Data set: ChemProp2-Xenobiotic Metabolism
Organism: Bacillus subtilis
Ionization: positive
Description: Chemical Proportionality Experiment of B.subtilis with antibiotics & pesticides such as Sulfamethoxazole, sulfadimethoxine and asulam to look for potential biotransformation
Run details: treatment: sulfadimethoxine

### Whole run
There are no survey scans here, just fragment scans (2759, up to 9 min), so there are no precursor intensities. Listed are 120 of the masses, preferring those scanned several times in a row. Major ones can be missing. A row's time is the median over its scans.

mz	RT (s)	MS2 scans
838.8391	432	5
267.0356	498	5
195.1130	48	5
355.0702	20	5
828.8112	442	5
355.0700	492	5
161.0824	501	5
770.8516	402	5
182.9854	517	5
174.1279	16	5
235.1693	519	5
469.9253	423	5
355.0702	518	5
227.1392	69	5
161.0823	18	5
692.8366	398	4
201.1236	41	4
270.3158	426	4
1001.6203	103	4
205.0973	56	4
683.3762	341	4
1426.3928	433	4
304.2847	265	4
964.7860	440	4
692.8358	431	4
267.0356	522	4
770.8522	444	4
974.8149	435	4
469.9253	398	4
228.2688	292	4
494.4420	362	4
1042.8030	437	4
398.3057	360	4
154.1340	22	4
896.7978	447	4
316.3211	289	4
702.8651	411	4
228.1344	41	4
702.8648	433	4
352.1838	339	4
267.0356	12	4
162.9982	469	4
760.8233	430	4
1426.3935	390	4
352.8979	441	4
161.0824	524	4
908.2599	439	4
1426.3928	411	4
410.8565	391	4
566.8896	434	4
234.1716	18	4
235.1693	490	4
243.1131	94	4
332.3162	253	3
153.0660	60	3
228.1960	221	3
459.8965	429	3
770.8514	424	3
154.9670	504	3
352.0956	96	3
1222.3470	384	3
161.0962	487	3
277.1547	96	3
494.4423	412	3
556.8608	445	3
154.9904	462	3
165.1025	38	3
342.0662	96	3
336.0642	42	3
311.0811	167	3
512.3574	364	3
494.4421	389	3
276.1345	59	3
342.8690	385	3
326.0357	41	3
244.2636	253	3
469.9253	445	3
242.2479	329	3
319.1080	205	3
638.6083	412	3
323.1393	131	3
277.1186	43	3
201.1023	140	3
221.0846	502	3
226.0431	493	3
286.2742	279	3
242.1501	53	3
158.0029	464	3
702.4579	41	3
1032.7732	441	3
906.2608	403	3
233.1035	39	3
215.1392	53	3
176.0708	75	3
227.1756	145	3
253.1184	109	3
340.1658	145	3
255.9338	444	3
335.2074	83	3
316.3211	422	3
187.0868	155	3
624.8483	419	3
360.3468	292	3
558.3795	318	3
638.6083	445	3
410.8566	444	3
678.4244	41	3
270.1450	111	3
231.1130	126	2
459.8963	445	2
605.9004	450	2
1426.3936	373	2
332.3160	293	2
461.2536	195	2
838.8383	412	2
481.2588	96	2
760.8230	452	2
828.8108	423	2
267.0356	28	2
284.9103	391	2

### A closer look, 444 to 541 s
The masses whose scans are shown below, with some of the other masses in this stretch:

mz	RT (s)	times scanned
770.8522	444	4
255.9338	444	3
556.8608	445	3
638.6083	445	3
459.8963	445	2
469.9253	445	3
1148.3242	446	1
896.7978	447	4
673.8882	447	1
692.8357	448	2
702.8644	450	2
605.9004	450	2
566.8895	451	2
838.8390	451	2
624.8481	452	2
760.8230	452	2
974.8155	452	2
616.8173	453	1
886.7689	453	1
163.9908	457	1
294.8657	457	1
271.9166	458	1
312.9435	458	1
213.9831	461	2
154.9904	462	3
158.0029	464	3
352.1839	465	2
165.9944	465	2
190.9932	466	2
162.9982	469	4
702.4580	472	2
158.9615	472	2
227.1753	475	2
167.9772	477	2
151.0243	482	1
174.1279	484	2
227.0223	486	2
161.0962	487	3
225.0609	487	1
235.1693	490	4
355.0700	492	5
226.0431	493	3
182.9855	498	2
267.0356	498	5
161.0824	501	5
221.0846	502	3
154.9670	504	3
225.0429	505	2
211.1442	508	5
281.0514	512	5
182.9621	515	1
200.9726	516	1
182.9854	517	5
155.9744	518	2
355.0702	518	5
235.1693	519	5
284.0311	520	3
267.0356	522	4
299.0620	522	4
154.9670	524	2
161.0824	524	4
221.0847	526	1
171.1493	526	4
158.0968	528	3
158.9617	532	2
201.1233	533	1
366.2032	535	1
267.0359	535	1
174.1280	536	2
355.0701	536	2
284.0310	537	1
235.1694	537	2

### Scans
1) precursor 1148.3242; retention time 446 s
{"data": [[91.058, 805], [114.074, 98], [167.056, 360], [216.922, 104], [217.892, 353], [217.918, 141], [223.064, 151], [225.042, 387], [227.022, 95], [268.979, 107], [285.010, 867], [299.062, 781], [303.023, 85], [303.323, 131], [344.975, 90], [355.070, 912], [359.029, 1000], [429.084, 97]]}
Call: Likely siloxane background ion. Estimated probability 0.95.

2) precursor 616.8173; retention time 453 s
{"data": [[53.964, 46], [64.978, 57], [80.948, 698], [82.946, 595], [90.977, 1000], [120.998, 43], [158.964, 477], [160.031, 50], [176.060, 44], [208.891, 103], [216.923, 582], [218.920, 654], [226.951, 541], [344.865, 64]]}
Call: Likely inorganic or metal-containing ion. Estimated probability 0.80.

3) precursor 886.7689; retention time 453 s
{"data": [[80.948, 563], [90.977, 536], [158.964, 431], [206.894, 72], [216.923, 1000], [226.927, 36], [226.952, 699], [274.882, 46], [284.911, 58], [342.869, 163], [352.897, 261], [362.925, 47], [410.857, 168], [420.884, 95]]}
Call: Likely salt cluster ion: C11H11O22Cl2Na14+. Estimated probability 0.71.

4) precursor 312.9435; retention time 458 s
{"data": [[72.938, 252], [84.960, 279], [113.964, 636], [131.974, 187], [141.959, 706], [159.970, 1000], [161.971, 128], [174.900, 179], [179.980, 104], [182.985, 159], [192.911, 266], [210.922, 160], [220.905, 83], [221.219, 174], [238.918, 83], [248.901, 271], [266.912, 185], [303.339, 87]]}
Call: Likely inorganic or metal-containing ion. Estimated probability 0.80.

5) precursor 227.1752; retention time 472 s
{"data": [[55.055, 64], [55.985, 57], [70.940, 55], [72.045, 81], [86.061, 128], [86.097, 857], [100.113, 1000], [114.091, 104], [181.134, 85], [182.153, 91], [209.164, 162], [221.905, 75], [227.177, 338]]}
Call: Likely formula C12H22N2O2 ([M+H]+, ion C12H23N2O2+). Estimated probability 0.85.
Peak assignments: 227.177: C12H23N2O2+ (precursor) | 181.134: C10H17N2O+ (C2H6O lost) | 114.091: C6H12NO+ | 100.113: C6H14N+ | 86.097: C5H12N+ | 86.061: C4H8NO+ | 72.045: C3H6NO+ | 55.055: C4H7+
Candidates for C12H22N2O2 [M+H]+, with the chance of each: Cyclo(L-leucyl-leucyl), CC(C)CC1NC(=O)C(CC(C)C)NC1=O: 0.12 | Cyclo-(Leu-Ile), CCC(C)C1N=C(O)C(CC(C)C)N=C1O: 0.04 | cyclo(L-isoleucyl-isoleucyl), CCC(C)C1NC(=O)C(C(C)CC)NC1=O: 0.03 | not listed: 0.81

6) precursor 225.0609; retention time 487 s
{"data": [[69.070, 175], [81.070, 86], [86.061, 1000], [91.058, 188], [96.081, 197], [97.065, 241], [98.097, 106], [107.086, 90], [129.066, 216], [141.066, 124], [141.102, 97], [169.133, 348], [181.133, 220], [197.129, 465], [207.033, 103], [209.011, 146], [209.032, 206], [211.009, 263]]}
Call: Fragments with one fitting formula: 141.066 C6H9N2O2+, 129.066 C5H9N2O2+, 86.061 C4H8NO+.

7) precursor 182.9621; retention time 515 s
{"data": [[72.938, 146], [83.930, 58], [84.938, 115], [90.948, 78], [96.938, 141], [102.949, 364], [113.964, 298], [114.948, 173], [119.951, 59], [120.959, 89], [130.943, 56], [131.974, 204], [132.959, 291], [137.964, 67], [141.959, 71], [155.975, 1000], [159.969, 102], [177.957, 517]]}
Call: Likely inorganic or metal-containing ion. Estimated probability 0.80.

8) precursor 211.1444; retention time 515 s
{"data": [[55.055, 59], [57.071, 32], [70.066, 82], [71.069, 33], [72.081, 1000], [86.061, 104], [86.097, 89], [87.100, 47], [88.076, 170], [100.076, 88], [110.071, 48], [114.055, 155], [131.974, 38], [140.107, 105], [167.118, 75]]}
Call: Likely formula C11H18N2O2 ([M+H]+, ion C11H19N2O2+). Estimated probability 0.74.
Peak assignments: 167.118: C9H15N2O+ (C2H4O lost) | 140.107: C8H14NO+ (C3H5NO lost) | 114.055: C5H8NO2+ (C6H11N lost) | 100.076: C5H10NO+ | 88.076: C4H10NO+ | 86.097: C5H12N+ | 86.061: C4H8NO+ | 72.081: C4H10N+ | 70.066: C4H8N+ | 55.055: C4H7+

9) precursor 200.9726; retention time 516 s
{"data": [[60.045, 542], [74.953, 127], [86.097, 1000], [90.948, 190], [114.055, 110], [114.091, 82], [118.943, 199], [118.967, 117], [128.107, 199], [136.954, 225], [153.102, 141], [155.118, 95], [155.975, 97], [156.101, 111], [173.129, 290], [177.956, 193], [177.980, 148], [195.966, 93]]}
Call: No confident match or formula.

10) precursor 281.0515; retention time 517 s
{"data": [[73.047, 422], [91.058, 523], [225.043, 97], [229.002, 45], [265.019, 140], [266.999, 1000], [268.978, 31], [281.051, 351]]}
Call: Likely siloxane background ion. Estimated probability 0.95.

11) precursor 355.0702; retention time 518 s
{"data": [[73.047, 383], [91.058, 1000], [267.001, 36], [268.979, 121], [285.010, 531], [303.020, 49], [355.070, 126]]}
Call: Likely siloxane background ion. Estimated probability 0.95.

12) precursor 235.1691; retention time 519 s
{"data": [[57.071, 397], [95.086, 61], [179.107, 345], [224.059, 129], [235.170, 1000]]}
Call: Tentatively 3,5-Ditert-butyl-4-hydroxybenzaldehyde, CC(C)(C)c1cc(C=O)cc(C(C)(C)C)c1O or a related isomer (C15H22O2, [M+H]+). Estimated probability 0.52.
Peak assignments: 235.170: C15H23O2+ (precursor) | 179.107: C11H15O2+ (C4H8 lost) | 95.086: C7H11+ | 57.071: C4H9+
Candidates for C15H22O2 [M+H]+, with the chance of each: 3,5-Ditert-butyl-4-hydroxybenzaldehyde, CC(C)(C)c1cc(C=O)cc(C(C)(C)C)c1O: 0.48 | 3,5-Di-tert-butylsalicylaldehyde, CC(C)(C)c1cc(C=O)c(O)c(C(C)(C)C)c1: 0.06 | not listed: 0.46

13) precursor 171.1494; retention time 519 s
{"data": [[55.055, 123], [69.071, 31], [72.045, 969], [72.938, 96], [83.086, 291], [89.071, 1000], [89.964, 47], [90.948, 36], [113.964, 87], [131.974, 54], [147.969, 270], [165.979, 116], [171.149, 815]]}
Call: Tentatively 3-Cyclohexyl-1,1-dimethylurea, CN(C)C(=O)NC1CCCCC1 (C9H18N2O, [M+H]+). Estimated probability 0.57.
Peak assignments: 171.149: C9H19N2O+ (precursor) | 89.071: C3H9N2O+ (C6H10 lost) | 83.086: C6H11+ (C3H8N2O lost) | 72.045: C3H6NO+ (C6H13N lost) | 55.055: C4H7+
Candidates for C9H18N2O [M+H]+, with the chance of each: 3-Cyclohexyl-1,1-dimethylurea, CN(C)C(=O)NC1CCCCC1: 0.57 | not listed: 0.43

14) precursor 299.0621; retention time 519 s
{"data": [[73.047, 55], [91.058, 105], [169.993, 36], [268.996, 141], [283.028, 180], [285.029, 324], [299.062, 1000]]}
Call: Likely metal adduct ion. Estimated probability 0.52.

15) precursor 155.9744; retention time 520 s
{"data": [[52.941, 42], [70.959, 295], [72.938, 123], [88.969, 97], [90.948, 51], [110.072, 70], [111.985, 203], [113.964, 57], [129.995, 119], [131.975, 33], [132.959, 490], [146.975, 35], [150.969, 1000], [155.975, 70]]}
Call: Likely inorganic or metal-containing ion. Estimated probability 0.80.

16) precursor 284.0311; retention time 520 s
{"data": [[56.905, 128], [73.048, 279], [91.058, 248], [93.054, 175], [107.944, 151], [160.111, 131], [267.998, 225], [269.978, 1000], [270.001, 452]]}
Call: Likely inorganic or metal-containing ion. This scan alone may not settle the call. Estimated probability 0.55.

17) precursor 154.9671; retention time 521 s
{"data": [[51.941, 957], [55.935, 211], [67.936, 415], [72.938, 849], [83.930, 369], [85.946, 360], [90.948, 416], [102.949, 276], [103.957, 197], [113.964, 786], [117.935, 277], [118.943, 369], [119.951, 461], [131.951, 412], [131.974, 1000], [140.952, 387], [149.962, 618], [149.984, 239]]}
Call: Likely inorganic or metal-containing ion. Estimated probability 0.80.

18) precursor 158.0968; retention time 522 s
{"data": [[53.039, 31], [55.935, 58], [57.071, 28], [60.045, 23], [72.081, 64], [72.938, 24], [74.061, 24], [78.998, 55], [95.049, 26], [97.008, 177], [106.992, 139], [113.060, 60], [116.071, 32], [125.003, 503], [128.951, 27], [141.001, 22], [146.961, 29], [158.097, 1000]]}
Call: Fragments with one fitting formula: 53.039 C4H5+.

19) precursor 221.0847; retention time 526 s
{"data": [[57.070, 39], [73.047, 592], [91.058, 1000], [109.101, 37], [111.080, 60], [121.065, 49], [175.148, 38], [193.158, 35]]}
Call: Likely metal adduct ion. This scan alone may not settle the call. Estimated probability 0.95.

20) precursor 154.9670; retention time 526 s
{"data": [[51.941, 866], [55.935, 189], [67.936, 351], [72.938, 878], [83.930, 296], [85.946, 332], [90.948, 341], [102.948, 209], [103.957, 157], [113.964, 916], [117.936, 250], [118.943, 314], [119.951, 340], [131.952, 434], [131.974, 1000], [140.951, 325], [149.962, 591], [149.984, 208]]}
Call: Likely inorganic or metal-containing ion. Estimated probability 0.80.

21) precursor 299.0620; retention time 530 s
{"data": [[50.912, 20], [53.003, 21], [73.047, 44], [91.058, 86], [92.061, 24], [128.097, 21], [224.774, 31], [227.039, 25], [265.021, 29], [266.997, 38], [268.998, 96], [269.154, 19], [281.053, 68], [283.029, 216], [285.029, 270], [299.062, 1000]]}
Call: Likely metal adduct ion. Estimated probability 0.52.

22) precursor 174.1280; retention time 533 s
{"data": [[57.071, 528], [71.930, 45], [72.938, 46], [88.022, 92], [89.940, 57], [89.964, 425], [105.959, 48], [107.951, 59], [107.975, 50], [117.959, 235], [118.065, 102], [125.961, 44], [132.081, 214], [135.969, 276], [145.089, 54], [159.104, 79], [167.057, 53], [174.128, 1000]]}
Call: [M+H]+ of C12H15N, probably 2,2,4-Trimethyl-1,2-dihydroquinoline, CC1=CC(C)(C)Nc2ccccc21.

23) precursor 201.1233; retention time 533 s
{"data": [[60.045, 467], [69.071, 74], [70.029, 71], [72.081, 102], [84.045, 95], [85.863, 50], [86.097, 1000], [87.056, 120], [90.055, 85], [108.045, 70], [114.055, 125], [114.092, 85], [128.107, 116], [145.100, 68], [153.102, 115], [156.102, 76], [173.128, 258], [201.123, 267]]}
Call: Likely formula C9H16N2O3 ([M+H]+, ion C9H17N2O3+). Estimated probability 0.87. Likely class: Carboxylic acids and derivatives.
Peak assignments: 201.123: C9H17N2O3+ (precursor) | 173.128: C8H17N2O2+ (CO lost) | 156.102: C8H14NO2+ (CH3NO lost) | 153.102: C8H13N2O+ (CH4O2 lost) | 128.107: C7H14NO+ (C2H3NO2 lost) | 114.092: C6H12NO+ (C3H5NO2 lost) | 114.055: C5H8NO2+ (C4H9NO lost) | 108.045: C6H6NO+ | 90.055: C3H8NO2+ | 87.056: C3H7N2O+ | 86.097: C5H12N+ | 84.045: C4H6NO+ | 72.081: C4H10N+ | 70.029: C3H4NO+ | 69.071: C5H9+ | 60.045: C2H6NO+

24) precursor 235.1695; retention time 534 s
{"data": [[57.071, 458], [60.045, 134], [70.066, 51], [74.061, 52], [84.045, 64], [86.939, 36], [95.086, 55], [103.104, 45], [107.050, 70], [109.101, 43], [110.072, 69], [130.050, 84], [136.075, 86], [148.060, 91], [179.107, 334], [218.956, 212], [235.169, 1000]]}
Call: Neutral losses: C4H8 to 179.107. Fragments with one fitting formula: 109.101 C8H13+, 107.050 C7H7O+, 95.086 C7H11+, 70.066 C4H8N+.

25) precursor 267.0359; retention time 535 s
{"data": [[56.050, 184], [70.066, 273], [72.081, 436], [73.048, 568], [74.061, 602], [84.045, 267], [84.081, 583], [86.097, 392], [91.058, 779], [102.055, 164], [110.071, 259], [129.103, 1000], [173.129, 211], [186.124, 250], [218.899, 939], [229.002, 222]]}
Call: Not annotated.

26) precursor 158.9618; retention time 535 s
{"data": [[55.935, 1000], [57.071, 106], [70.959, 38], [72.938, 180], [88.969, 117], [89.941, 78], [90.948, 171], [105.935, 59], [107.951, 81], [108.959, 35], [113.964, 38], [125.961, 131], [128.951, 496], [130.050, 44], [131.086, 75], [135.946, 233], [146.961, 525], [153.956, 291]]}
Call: Likely salt cluster ion. Estimated probability 0.80.

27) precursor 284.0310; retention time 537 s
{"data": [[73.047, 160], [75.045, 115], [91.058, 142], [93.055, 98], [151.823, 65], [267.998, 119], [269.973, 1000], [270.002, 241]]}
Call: Fragments with one fitting formula: 75.045 C3H7O2+.

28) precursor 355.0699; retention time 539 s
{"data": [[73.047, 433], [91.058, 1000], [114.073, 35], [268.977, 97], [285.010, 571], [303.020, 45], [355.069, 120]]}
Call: Likely siloxane background ion. Estimated probability 0.95.

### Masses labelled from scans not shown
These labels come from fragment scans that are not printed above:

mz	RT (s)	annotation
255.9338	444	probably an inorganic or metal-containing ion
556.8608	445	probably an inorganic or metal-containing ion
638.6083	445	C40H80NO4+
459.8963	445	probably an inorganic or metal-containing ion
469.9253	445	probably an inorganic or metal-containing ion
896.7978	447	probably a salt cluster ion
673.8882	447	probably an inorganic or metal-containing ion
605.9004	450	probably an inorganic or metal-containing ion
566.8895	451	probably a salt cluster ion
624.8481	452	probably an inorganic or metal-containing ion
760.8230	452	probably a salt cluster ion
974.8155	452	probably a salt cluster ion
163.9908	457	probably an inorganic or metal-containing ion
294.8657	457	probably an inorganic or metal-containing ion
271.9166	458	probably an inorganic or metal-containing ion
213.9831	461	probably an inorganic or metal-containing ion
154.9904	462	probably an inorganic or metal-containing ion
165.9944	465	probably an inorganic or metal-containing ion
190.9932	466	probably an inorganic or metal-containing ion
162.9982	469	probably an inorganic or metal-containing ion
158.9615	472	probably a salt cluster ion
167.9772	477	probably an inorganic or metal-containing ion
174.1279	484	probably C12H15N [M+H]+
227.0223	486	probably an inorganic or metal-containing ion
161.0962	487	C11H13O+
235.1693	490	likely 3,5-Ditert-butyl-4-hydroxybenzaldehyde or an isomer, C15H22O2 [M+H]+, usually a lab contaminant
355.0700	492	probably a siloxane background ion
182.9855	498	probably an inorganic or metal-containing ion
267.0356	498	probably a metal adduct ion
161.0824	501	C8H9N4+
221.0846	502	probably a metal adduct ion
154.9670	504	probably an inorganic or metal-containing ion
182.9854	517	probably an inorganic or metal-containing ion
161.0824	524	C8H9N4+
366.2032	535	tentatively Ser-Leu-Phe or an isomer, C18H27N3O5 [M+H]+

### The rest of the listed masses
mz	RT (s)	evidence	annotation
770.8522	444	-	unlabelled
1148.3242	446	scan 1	probably a siloxane background ion
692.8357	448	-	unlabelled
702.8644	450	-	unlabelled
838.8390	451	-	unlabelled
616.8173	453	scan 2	probably an inorganic or metal-containing ion
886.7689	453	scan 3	probably a salt cluster ion
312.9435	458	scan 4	probably an inorganic or metal-containing ion
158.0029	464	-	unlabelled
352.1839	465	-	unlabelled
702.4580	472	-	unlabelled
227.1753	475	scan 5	probably C12H22N2O2 [M+H]+
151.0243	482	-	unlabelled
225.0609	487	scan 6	unlabelled
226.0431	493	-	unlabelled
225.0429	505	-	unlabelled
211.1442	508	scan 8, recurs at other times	probably C11H18N2O2 [M+H]+ (perhaps background, or a peak's tail)
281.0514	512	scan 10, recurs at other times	probably a siloxane background ion (perhaps background, or a peak's tail)
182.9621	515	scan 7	probably an inorganic or metal-containing ion
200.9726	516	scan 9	unlabelled
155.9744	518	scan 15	probably an inorganic or metal-containing ion
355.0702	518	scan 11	probably a siloxane background ion
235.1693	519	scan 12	tentatively 3,5-Ditert-butyl-4-hydroxybenzaldehyde or an isomer, C15H22O2 [M+H]+, usually a lab contaminant
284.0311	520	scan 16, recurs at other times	probably an inorganic or metal-containing ion (perhaps background, or a peak's tail)
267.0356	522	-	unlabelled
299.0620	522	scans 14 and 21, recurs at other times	probably a metal adduct ion (perhaps background, or a peak's tail)
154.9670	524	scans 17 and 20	probably an inorganic or metal-containing ion
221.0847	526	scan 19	probably a metal adduct ion
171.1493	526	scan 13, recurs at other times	tentatively 3-Cyclohexyl-1,1-dimethylurea, C9H18N2O [M+H]+ (perhaps background, or a peak's tail)
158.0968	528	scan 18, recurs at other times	unlabelled (perhaps background, or a peak's tail)
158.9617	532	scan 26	probably a salt cluster ion
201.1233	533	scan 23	probably C9H16N2O3 [M+H]+
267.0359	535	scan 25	unlabelled
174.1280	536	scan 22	likely 2,2,4-Trimethyl-1,2-dihydroquinoline, C12H15N [M+H]+, usually a lab contaminant
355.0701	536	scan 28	probably a siloxane background ion
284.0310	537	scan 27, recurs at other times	unlabelled (perhaps background, or a peak's tail)
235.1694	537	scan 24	unlabelled